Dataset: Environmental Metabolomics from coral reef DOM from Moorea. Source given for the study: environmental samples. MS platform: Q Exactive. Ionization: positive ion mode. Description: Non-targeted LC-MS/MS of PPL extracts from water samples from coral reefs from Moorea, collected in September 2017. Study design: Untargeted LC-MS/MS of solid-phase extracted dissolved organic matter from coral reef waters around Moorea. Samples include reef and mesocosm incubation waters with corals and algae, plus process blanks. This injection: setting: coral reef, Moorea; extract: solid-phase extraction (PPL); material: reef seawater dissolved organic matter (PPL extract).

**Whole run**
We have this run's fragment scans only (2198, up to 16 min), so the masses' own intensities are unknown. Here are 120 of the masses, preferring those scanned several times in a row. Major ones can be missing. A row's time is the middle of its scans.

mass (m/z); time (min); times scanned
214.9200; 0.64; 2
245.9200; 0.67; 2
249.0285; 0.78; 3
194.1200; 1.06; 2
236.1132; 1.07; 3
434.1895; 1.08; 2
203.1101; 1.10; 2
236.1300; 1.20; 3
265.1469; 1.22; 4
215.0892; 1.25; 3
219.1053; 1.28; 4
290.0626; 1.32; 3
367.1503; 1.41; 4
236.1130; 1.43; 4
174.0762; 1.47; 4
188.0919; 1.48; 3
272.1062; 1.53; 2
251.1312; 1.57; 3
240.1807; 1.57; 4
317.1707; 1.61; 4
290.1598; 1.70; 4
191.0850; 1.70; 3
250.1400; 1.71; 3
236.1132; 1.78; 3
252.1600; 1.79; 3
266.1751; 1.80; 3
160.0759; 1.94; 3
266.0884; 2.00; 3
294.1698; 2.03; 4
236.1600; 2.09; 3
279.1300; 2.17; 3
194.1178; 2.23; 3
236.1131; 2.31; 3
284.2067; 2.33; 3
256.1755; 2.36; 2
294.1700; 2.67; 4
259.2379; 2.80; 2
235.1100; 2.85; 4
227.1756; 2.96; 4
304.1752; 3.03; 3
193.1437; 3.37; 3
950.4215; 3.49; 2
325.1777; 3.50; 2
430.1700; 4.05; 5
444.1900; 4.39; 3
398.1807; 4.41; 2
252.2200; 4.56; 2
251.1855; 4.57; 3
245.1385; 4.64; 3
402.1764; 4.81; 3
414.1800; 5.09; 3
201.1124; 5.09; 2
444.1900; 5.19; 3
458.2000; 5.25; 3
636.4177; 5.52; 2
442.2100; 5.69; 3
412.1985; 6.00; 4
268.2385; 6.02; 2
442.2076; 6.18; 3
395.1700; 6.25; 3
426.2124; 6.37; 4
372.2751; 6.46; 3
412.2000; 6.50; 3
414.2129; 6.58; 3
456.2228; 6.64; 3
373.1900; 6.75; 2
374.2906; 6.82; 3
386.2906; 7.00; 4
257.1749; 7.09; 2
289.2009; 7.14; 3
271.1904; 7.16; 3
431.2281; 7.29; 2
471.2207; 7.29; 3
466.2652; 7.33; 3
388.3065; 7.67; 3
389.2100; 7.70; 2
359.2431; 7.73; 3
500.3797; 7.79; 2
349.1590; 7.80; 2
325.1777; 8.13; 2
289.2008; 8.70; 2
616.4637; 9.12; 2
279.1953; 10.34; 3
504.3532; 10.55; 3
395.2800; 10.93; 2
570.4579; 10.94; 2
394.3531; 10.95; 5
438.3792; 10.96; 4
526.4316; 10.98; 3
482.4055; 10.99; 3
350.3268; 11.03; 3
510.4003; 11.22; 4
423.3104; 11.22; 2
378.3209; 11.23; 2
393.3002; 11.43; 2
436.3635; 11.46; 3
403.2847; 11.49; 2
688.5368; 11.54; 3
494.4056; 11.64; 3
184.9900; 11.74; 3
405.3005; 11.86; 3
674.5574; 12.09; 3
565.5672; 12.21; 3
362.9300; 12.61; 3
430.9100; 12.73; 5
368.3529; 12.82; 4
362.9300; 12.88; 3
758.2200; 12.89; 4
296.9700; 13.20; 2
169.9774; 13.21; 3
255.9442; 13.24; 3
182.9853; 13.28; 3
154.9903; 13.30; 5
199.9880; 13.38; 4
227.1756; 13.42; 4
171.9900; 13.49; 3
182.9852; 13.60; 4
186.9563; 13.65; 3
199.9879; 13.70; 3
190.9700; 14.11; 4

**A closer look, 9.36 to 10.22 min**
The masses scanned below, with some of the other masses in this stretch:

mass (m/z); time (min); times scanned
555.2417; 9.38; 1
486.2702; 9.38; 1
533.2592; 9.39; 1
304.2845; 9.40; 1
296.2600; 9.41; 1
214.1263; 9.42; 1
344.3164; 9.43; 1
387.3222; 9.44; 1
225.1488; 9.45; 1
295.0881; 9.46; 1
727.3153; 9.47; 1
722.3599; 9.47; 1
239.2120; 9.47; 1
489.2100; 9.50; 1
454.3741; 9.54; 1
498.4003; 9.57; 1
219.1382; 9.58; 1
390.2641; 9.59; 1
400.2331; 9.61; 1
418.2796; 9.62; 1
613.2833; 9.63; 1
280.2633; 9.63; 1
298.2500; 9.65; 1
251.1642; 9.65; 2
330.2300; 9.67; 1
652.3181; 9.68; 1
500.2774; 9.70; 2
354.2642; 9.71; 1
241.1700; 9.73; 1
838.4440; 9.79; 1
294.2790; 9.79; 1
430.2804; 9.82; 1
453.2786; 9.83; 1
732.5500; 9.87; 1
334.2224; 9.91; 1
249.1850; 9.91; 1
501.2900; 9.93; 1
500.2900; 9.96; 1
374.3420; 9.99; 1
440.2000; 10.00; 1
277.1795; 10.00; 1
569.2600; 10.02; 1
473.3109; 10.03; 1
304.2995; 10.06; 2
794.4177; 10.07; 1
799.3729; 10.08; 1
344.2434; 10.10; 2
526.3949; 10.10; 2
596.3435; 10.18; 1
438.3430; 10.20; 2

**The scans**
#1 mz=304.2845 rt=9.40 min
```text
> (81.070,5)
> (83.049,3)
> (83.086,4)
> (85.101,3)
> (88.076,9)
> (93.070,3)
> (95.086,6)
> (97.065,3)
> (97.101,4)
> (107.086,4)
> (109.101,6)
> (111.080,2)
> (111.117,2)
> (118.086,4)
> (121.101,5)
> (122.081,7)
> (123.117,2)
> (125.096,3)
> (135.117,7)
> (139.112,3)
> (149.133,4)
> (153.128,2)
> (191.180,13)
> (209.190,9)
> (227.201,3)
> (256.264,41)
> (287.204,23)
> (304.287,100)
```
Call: Small ions: 122.081 C4H12NO3+, 118.086 C5H12NO2+, 97.101 C7H13+, 97.065 C6H9O+, 95.086 C7H11+, 93.070 C7H9+, 88.076 C4H10NO+, 85.101 C6H13+, 83.086 C6H11+, 83.049 C5H7O+, 81.070 C6H9+.

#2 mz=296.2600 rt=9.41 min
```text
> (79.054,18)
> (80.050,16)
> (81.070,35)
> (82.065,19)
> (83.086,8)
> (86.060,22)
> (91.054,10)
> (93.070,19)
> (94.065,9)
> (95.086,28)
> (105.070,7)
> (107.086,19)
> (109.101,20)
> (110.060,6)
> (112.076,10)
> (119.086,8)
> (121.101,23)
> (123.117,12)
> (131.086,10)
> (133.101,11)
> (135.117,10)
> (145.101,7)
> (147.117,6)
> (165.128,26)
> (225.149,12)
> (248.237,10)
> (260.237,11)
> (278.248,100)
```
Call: Tentatively the lipid SPB 18:3;O2 (C18H33NO2, [M+H]+). Confidence 0.62.
Annotated peaks: 79.054: C6H7+ | 80.050: C5H6N+ | 81.070: C6H9+ | 82.065: C5H8N+ | 83.086: C6H11+ | 86.060: C4H8NO+ | 91.054: C7H7+ | 93.070: C7H9+ | 94.065: C6H8N+ | 95.086: C7H11+ | 105.070: C8H9+ | 107.086: C8H11+ | 109.101: C8H13+ | 110.060: C6H8NO+ | 112.076: C6H10NO+ | 119.086: C9H11+ | 121.101: C9H13+ | 123.117: C9H15+ | 131.086: C10H11+ | 133.101: C10H13+ | 135.117: C10H15+ | 145.101: C11H13+ | 147.117: C11H15+ | 165.128: C11H17O+ | 248.237: C17H30N+ loss of CH4O2 | 260.237: C18H30N+ loss of 2 H2O | 278.248: C18H32NO+ loss of H2O

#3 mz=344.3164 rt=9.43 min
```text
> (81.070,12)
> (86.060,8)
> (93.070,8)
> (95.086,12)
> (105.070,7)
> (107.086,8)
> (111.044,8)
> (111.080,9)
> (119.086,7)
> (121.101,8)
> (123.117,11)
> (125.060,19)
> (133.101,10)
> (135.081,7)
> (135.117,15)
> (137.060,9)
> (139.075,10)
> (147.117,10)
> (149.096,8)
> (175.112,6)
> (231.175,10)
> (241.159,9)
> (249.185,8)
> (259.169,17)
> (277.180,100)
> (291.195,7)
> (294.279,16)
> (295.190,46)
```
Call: Best ion formula, uncertain: C20H42NO3+. This scan alone may not settle the call. Some main peaks are unassigned, so the spectrum may be mixed.

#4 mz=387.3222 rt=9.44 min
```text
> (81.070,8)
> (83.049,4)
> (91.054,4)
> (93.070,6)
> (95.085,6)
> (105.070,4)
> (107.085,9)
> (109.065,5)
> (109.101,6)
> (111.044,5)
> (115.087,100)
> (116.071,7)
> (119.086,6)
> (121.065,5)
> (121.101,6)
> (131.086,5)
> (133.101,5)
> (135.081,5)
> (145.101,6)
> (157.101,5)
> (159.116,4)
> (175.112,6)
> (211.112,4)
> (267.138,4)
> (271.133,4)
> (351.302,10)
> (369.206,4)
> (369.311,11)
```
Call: Tentatively 3-hydroxyhexadecanoyl ornithine, CCCCCCCCCCCCCC(O)CC(=O)NC(CCCN)C(=O)O or a related isomer (C21H42N2O4, [M+H]+). Confidence 0.57.
Annotated peaks: 81.070: C6H9+ | 91.054: C7H7+ | 93.070: C7H9+ | 95.085: C7H11+ | 105.070: C8H9+ | 107.085: C8H11+ | 109.065: C7H9O+ | 109.101: C8H13+ | 111.044: C6H7O2+ | 115.087: C5H11N2O+ | 116.071: C5H10NO2+ | 119.086: C9H11+ | 121.065: C8H9O+ | 121.101: C9H13+ | 131.086: C10H11+ | 133.101: C10H13+ | 135.081: C9H11O+ | 145.101: C11H13+ | 157.101: C12H13+ | 159.116: C12H15+ | 175.112: C12H15O+ | 351.302: C21H39N2O2+ loss of 2 H2O | 369.311: C21H41N2O3+ loss of H2O

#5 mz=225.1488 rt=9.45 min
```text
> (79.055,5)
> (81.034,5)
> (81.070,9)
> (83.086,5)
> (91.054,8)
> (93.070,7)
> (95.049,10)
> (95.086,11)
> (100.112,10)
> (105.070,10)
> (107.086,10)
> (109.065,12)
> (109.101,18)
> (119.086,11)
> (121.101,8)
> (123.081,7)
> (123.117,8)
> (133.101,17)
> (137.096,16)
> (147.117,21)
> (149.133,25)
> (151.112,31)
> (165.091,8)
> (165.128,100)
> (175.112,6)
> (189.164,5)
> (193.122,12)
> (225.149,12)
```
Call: Likely formula C13H20O3 ([M+H]+, ion C13H21O3+). Confidence 0.78.
Annotated peaks: 79.055: C6H7+ | 81.034: C5H5O+ | 81.070: C6H9+ | 83.086: C6H11+ | 91.054: C7H7+ | 93.070: C7H9+ | 95.049: C6H7O+ | 95.086: C7H11+ | 105.070: C8H9+ | 107.086: C8H11+ | 109.065: C7H9O+ | 109.101: C8H13+ | 119.086: C9H11+ | 121.101: C9H13+ | 123.081: C8H11O+ | 123.117: C9H15+ | 133.101: C10H13+ loss of C3H8O3 | 137.096: C9H13O+ loss of C4H8O2 | 147.117: C11H15+ loss of C2H6O3 | 149.133: C11H17+ loss of C2H4O3 | 151.112: C10H15O+ loss of C3H6O2 | 165.091: C10H13O2+ loss of C3H8O | 165.128: C11H17O+ loss of C2H4O2 | 175.112: C12H15O+ | 193.122: C12H17O2+ loss of CH4O | 225.149: precursor

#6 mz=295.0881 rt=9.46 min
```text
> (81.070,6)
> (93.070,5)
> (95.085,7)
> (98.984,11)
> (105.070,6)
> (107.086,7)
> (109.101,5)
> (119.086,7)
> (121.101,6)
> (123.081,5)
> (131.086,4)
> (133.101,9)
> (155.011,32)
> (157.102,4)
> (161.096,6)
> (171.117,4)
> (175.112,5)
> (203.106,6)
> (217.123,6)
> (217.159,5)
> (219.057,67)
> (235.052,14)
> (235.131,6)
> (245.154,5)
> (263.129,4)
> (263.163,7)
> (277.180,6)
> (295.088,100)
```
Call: Small ions: 157.102 C12H13+, 131.086 C10H11+, 105.070 C8H9+, 95.085 C7H11+, 93.070 C7H9+, 81.070 C6H9+.

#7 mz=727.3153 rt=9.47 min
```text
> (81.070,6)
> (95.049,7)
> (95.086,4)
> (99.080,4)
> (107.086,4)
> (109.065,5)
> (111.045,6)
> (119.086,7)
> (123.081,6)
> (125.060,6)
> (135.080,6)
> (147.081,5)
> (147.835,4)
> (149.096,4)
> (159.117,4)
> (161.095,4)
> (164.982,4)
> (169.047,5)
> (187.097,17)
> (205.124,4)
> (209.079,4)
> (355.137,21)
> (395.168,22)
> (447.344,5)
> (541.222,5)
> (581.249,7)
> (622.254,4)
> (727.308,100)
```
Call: Small ions: 159.117 C12H15+, 149.096 C10H13O+, 135.080 C9H11O+, 125.060 C7H9O2+, 123.081 C8H11O+, 119.086 C9H11+, 111.045 C6H7O2+, 109.065 C7H9O+, 107.086 C8H11+, 99.080 C6H11O+, 95.086 C7H11+, 95.049 C6H7O+, 81.070 C6H9+.

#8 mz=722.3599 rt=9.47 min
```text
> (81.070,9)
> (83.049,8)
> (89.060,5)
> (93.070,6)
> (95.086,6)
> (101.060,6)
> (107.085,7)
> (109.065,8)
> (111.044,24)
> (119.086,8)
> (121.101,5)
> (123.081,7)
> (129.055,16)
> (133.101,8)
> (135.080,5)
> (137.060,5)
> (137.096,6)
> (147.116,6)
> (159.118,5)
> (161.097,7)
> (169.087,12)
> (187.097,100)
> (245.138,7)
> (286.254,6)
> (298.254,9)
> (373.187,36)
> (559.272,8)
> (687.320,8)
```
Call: Best ion formula, uncertain: C33H56NO16+. Confidence 0.56.
Annotated peaks: 81.070: C6H9+ | 83.049: C5H7O+ | 89.060: C4H9O2+ | 93.070: C7H9+ | 95.086: C7H11+ | 101.060: C5H9O2+ | 107.085: C8H11+ | 109.065: C7H9O+ | 111.044: C6H7O2+ | 119.086: C9H11+ | 121.101: C9H13+ | 123.081: C8H11O+ | 129.055: C6H9O3+ | 133.101: C10H13+ | 135.080: C9H11O+ | 137.060: C8H9O2+ | 137.096: C9H13O+ | 147.116: C11H15+ | 159.118: C12H15+ | 161.097: C11H13O+ | 187.097: C9H15O4+ | 245.138: C12H21O5+ | 286.254: C20H32N+ | 298.254: C21H32N+ | 373.187: C18H29O8+

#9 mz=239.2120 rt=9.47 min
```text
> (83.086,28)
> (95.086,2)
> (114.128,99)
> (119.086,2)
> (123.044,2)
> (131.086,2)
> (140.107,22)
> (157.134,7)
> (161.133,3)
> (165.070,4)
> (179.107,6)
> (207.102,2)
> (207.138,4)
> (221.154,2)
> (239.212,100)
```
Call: Best ion formula, uncertain: C14H27N2O+. This ion alone may not settle the call. Confidence 0.74.
Annotated peaks: 83.086: C6H11+ | 114.128: C7H16N+ | 140.107: C8H14NO+ loss of C6H13N | 157.134: C8H17N2O+ loss of C6H10 | 239.212: precursor

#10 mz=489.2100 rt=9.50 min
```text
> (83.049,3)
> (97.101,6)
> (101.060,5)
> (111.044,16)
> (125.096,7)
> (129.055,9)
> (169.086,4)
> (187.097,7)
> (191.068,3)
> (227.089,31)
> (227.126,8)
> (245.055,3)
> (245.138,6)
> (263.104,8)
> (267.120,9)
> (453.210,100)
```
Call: Best ion formula, uncertain: C24H34NaO9+. This ion alone may not settle the call.

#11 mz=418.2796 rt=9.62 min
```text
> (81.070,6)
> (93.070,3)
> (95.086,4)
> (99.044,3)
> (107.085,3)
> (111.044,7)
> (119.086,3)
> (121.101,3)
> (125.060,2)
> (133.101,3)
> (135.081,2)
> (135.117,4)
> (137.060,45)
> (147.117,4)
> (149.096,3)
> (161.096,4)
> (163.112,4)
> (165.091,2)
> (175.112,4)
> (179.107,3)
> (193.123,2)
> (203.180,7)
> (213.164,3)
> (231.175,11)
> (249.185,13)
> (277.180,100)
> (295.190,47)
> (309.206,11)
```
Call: Small ions: 111.044 C6H7O2+, 81.070 C6H9+.

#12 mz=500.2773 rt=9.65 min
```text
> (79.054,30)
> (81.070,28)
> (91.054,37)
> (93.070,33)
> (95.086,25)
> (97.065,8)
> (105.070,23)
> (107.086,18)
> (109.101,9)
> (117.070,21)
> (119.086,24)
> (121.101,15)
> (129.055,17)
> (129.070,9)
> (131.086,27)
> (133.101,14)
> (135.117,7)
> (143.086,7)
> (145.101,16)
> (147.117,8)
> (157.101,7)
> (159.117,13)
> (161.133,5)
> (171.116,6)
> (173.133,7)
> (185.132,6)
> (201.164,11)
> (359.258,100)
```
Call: [M+H]+ of LPE 20:5, C25H42NO7P (rule-based lipid annotation).
Annotated peaks: 79.054: C6H7+ | 81.070: C6H9+ | 91.054: C7H7+ | 93.070: C7H9+ | 95.086: C7H11+ | 97.065: C6H9O+ | 105.070: C8H9+ | 107.086: C8H11+ | 109.101: C8H13+ | 117.070: C9H9+ | 119.086: C9H11+ | 121.101: C9H13+ | 129.055: C6H9O3+ | 129.070: C10H9+ | 131.086: C10H11+ | 133.101: C10H13+ | 135.117: C10H15+ | 143.086: C11H11+ | 145.101: C11H13+ | 147.117: C11H15+ | 157.101: C12H13+ | 159.117: C12H15+ | 161.133: C12H17+ | 171.116: C13H15+ | 173.133: C13H17+ | 185.132: C14H17+ | 201.164: C15H21+ | 359.258: C23H35O3+

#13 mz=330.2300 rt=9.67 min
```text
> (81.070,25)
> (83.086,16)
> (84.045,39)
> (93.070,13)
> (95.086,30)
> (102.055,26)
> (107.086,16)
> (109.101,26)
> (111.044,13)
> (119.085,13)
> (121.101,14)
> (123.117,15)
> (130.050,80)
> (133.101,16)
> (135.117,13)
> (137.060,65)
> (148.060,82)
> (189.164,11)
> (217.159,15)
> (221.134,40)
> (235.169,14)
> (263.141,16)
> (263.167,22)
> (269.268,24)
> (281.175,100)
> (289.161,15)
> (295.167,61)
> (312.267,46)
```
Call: Small ions: 135.117 C10H15+, 130.050 C5H8NO3+, 123.117 C9H15+, 121.101 C9H13+, 119.085 C9H11+, 111.044 C6H7O2+, 109.101 C8H13+, 107.086 C8H11+, 102.055 C4H8NO2+, 95.086 C7H11+, 93.070 C7H9+, 84.045 C4H6NO+, 83.086 C6H11+, 81.070 C6H9+.

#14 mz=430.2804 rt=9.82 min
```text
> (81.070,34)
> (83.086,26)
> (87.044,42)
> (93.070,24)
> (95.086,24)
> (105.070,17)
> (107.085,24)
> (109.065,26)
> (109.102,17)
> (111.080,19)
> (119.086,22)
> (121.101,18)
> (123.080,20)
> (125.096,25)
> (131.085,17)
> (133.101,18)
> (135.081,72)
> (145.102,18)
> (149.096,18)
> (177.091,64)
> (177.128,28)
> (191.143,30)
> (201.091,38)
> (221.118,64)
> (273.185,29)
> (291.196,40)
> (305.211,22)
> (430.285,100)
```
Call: Formula candidates: C22H40NO7+, score 0.78. If C22H40NO7+: fragments: 305.211 C19H29O3+, 221.118 C13H17O3+, 201.091 C13H13O2+, 191.143 C13H19O+, 177.128 C12H17O+, 177.091 C11H13O2+, 149.096 C10H13O+, 145.102 C11H13+, 135.081 C9H11O+, 133.101 C10H13+, 131.085 C10H11+, 125.096 C8H13O+, 123.080 C8H11O+, 121.101 C9H13+, 119.086 C9H11+, 111.080 C7H11O+, 109.102 C8H13+, 109.065 C7H9O+, 107.085 C8H11+, 105.070 C8H9+, 95.086 C7H11+, 93.070 C7H9+, 87.044 C4H7O2+, 83.086 C6H11+, 81.070 C6H9+.

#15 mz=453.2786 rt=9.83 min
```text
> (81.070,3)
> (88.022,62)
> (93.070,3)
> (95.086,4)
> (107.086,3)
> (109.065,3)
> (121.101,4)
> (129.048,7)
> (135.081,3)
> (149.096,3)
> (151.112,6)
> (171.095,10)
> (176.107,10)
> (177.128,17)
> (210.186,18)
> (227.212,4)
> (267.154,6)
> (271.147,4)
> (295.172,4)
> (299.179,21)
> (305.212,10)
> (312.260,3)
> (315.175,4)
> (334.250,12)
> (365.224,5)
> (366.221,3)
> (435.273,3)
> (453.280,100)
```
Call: Formula candidates: C24H41N2O4S+, score 0.80. The first would be C24H40N2O4S as [M+H]+. If C24H41N2O4S+: assigned ions: 315.175 C15H27N2O3S+, 305.212 C19H29O3+, 299.179 C15H27N2O2S+, 295.172 C17H27O2S+, 271.147 C13H23N2O2S+, 267.154 C14H23N2OS+, 227.212 C13H27N2O+, 210.186 C13H24NO+, 177.128 C12H17O+, 176.107 C11H14NO+, 171.095 C8H15N2S+, 151.112 C10H15O+, 149.096 C10H13O+, 135.081 C9H11O+, 129.048 C5H9N2S+, 121.101 C9H13+, 109.065 C7H9O+, 107.086 C8H11+, 95.086 C7H11+, 93.070 C7H9+, 88.022 C3H6NS+, 81.070 C6H9+.

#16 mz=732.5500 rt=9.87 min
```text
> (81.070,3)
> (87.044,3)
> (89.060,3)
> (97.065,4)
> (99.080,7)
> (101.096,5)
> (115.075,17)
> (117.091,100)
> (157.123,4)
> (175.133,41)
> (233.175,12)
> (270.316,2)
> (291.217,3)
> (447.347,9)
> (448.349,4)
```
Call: Tentatively PPG (12), CC(O)COC(C)COC(C)COC(C)COC(C)COC(C)COC(C)COC(C)COC(C)COC(C)COC(C)COC(C)CO (C36H74O13, [M+NH4]+). Confidence 0.68. Class: Organooxygen compounds.
Annotated peaks: 99.080: C6H11O+ | 101.096: C6H13O+ | 115.075: C6H11O2+ | 117.091: C6H13O2+ | 175.133: C9H19O3+ | 233.175: C12H25O4+
Chance of each structure for C36H74O13 [M+NH4]+: PPG (12), CC(O)COC(C)COC(C)COC(C)COC(C)COC(C)COC(C)COC(C)COC(C)COC(C)COC(C)COC(C)CO, p=68% | OCCCOCCCOCCCOCCCOCCCOCCCOCCCOCCCOCCCOCCCOCCCOCCCO, p=5% | something else, p=27%

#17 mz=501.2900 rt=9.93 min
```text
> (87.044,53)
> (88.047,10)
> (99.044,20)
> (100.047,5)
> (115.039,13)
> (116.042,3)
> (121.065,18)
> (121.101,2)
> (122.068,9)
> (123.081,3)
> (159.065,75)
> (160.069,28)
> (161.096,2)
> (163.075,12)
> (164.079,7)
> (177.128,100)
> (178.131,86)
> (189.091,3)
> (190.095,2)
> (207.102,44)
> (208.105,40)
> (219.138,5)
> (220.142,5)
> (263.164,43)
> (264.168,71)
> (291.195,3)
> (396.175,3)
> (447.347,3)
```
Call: Best ion formula, uncertain: C25H42NO9+. What was isolated is the M+1 isotope of that ion. Confidence 0.52.

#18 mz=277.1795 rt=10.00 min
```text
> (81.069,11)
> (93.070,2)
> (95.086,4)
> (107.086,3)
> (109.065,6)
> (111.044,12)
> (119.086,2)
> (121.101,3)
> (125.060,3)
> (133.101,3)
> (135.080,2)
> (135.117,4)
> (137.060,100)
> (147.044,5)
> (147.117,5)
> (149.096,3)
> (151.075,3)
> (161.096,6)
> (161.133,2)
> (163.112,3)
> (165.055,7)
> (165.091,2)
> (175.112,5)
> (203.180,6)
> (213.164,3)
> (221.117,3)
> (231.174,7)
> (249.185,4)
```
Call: Composition C17H25O3+; not identified further. Confidence 1.00.
Annotated peaks: 81.069: C6H9+ | 109.065: C7H9O+ | 111.044: C6H7O2+ | 135.117: C10H15+ | 137.060: C8H9O2+ | 147.044: C9H7O2+ | 147.117: C11H15+ | 161.096: C11H13O+ | 165.055: C9H9O3+ | 175.112: C12H15O+ | 203.180: C15H23+ loss of C2H2O3 | 231.174: C16H23O+ loss of CH2O2

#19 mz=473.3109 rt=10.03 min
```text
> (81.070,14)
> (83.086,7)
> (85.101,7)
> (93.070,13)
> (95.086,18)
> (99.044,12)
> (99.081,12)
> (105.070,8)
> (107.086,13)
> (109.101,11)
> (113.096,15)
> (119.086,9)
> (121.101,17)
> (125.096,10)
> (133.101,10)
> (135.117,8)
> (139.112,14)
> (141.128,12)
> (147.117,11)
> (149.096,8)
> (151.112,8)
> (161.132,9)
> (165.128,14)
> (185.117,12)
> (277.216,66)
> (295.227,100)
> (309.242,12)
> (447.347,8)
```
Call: Formula candidates: C25H45O8+, score 0.87. The first would be C25H44O8 as [M+H]+. If C25H45O8+: fragments: 309.242 C19H33O3+, 295.227 C18H31O3+, 277.216 C18H29O2+, 185.117 C10H17O3+, 165.128 C11H17O+, 161.132 C12H17+, 151.112 C10H15O+, 149.096 C10H13O+, 147.117 C11H15+, 141.128 C9H17O+, 139.112 C9H15O+, 135.117 C10H15+, 133.101 C10H13+, 125.096 C8H13O+, 121.101 C9H13+, 119.086 C9H11+, 113.096 C7H13O+, 109.101 C8H13+, 107.086 C8H11+, 105.070 C8H9+, 99.081 C6H11O+, 99.044 C5H7O2+, 95.086 C7H11+, 93.070 C7H9+, 85.101 C6H13+, 83.086 C6H11+, 81.070 C6H9+.

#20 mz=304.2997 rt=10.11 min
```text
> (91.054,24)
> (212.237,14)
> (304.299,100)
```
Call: Benzododecinium, CCCCCCCCCCCC[N+](C)(C)Cc1ccccc1 or a close isomer (C21H38N, [M]+). Confidence 0.97.
Annotated peaks: 91.054: C7H7+ | 212.237: C14H30N+ loss of C7H8 | 304.299: precursor

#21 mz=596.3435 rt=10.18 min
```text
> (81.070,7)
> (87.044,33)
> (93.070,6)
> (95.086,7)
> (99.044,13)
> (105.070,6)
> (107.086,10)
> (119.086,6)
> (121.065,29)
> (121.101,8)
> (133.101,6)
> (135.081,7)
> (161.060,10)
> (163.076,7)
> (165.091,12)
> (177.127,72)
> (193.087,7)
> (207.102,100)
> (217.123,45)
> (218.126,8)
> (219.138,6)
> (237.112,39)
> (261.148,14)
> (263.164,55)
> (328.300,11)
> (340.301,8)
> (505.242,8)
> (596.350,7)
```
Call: Likely formula C31H46O10 ([M+NH4]+, ion C31H50NO10+). Confidence 0.72.
Annotated peaks: 81.070: C6H9+ | 87.044: C4H7O2+ | 93.070: C7H9+ | 95.086: C7H11+ | 99.044: C5H7O2+ | 105.070: C8H9+ | 107.086: C8H11+ | 119.086: C9H11+ | 121.065: C8H9O+ | 121.101: C9H13+ | 133.101: C10H13+ | 135.081: C9H11O+ | 161.060: C10H9O2+ | 163.076: C10H11O2+ | 165.091: C10H13O2+ | 177.127: C12H17O+ | 193.087: C11H13O3+ | 207.102: C12H15O3+ | 217.123: C14H17O2+ | 219.138: C14H19O2+ | 237.112: C13H17O4+ | 261.148: C16H21O3+ | 263.164: C16H23O3+ | 328.300: C23H38N+ | 340.301: C24H38N+ | 596.350: precursor

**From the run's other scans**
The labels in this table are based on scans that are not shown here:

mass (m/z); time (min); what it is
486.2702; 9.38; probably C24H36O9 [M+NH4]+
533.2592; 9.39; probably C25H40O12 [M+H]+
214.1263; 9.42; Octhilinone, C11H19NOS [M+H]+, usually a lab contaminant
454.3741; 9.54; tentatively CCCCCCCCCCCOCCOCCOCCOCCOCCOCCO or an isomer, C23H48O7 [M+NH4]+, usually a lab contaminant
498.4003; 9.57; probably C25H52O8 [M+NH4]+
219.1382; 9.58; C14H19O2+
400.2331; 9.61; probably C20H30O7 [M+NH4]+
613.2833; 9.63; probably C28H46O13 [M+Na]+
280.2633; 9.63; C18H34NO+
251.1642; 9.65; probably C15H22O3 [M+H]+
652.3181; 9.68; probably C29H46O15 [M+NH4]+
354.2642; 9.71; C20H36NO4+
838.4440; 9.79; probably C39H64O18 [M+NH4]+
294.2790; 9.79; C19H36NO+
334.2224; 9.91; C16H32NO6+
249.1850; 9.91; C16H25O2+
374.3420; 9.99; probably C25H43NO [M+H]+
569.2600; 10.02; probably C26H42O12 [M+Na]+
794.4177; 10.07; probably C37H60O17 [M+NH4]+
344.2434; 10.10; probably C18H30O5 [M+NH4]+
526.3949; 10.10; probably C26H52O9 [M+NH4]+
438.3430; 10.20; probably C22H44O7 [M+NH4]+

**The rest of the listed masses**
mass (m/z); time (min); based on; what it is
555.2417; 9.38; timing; probably [M+Na]+ of the molecule that gives 533.2592 (C25H40O12)
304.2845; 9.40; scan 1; unassigned
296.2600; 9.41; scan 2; tentatively SPB 18:3;O2, C18H33NO2 [M+H]+
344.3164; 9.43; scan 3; tentatively C20H42NO3+ (the spectrum may be mixed)
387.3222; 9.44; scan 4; tentatively 3-hydroxyhexadecanoyl ornithine or an isomer, C21H42N2O4 [M+H]+
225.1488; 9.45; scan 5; probably C13H20O3 [M+H]+
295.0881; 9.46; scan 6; unassigned
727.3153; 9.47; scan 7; unassigned
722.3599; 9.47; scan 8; tentatively C33H56NO16+
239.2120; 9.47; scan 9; tentatively C14H27N2O+
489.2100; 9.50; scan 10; tentatively C24H34NaO9+
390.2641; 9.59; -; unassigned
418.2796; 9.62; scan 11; unassigned
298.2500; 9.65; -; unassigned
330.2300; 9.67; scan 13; unassigned
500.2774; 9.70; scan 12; LPE 20:5, C25H42NO7P [M+H]+
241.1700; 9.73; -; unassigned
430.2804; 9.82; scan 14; unassigned
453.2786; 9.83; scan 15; unassigned
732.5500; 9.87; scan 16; tentatively PPG (12), C36H74O13 [M+NH4]+, usually a lab contaminant
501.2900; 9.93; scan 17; perhaps an isotope peak of C25H42NO9+
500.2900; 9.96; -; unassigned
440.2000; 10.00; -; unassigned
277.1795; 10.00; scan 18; C17H25O3+
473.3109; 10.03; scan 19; unassigned
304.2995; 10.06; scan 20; Benzododecinium or an isomer, C21H38N [M]+, usually a lab contaminant
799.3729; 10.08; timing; probably [M+Na]+ of the molecule that gives 794.4177 (C37H60O17)
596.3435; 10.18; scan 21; probably C31H46O10 [M+NH4]+

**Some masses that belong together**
- At 9.39 min, 2 masses probably come from one molecule, C25H40O12: 533.2592 [M+H]+ and 555.2417 [M+Na]+.
- At 10.07 min, 2 masses probably come from one molecule, C37H60O17: 794.4177 [M+NH4]+ and 799.3729 [M+Na]+.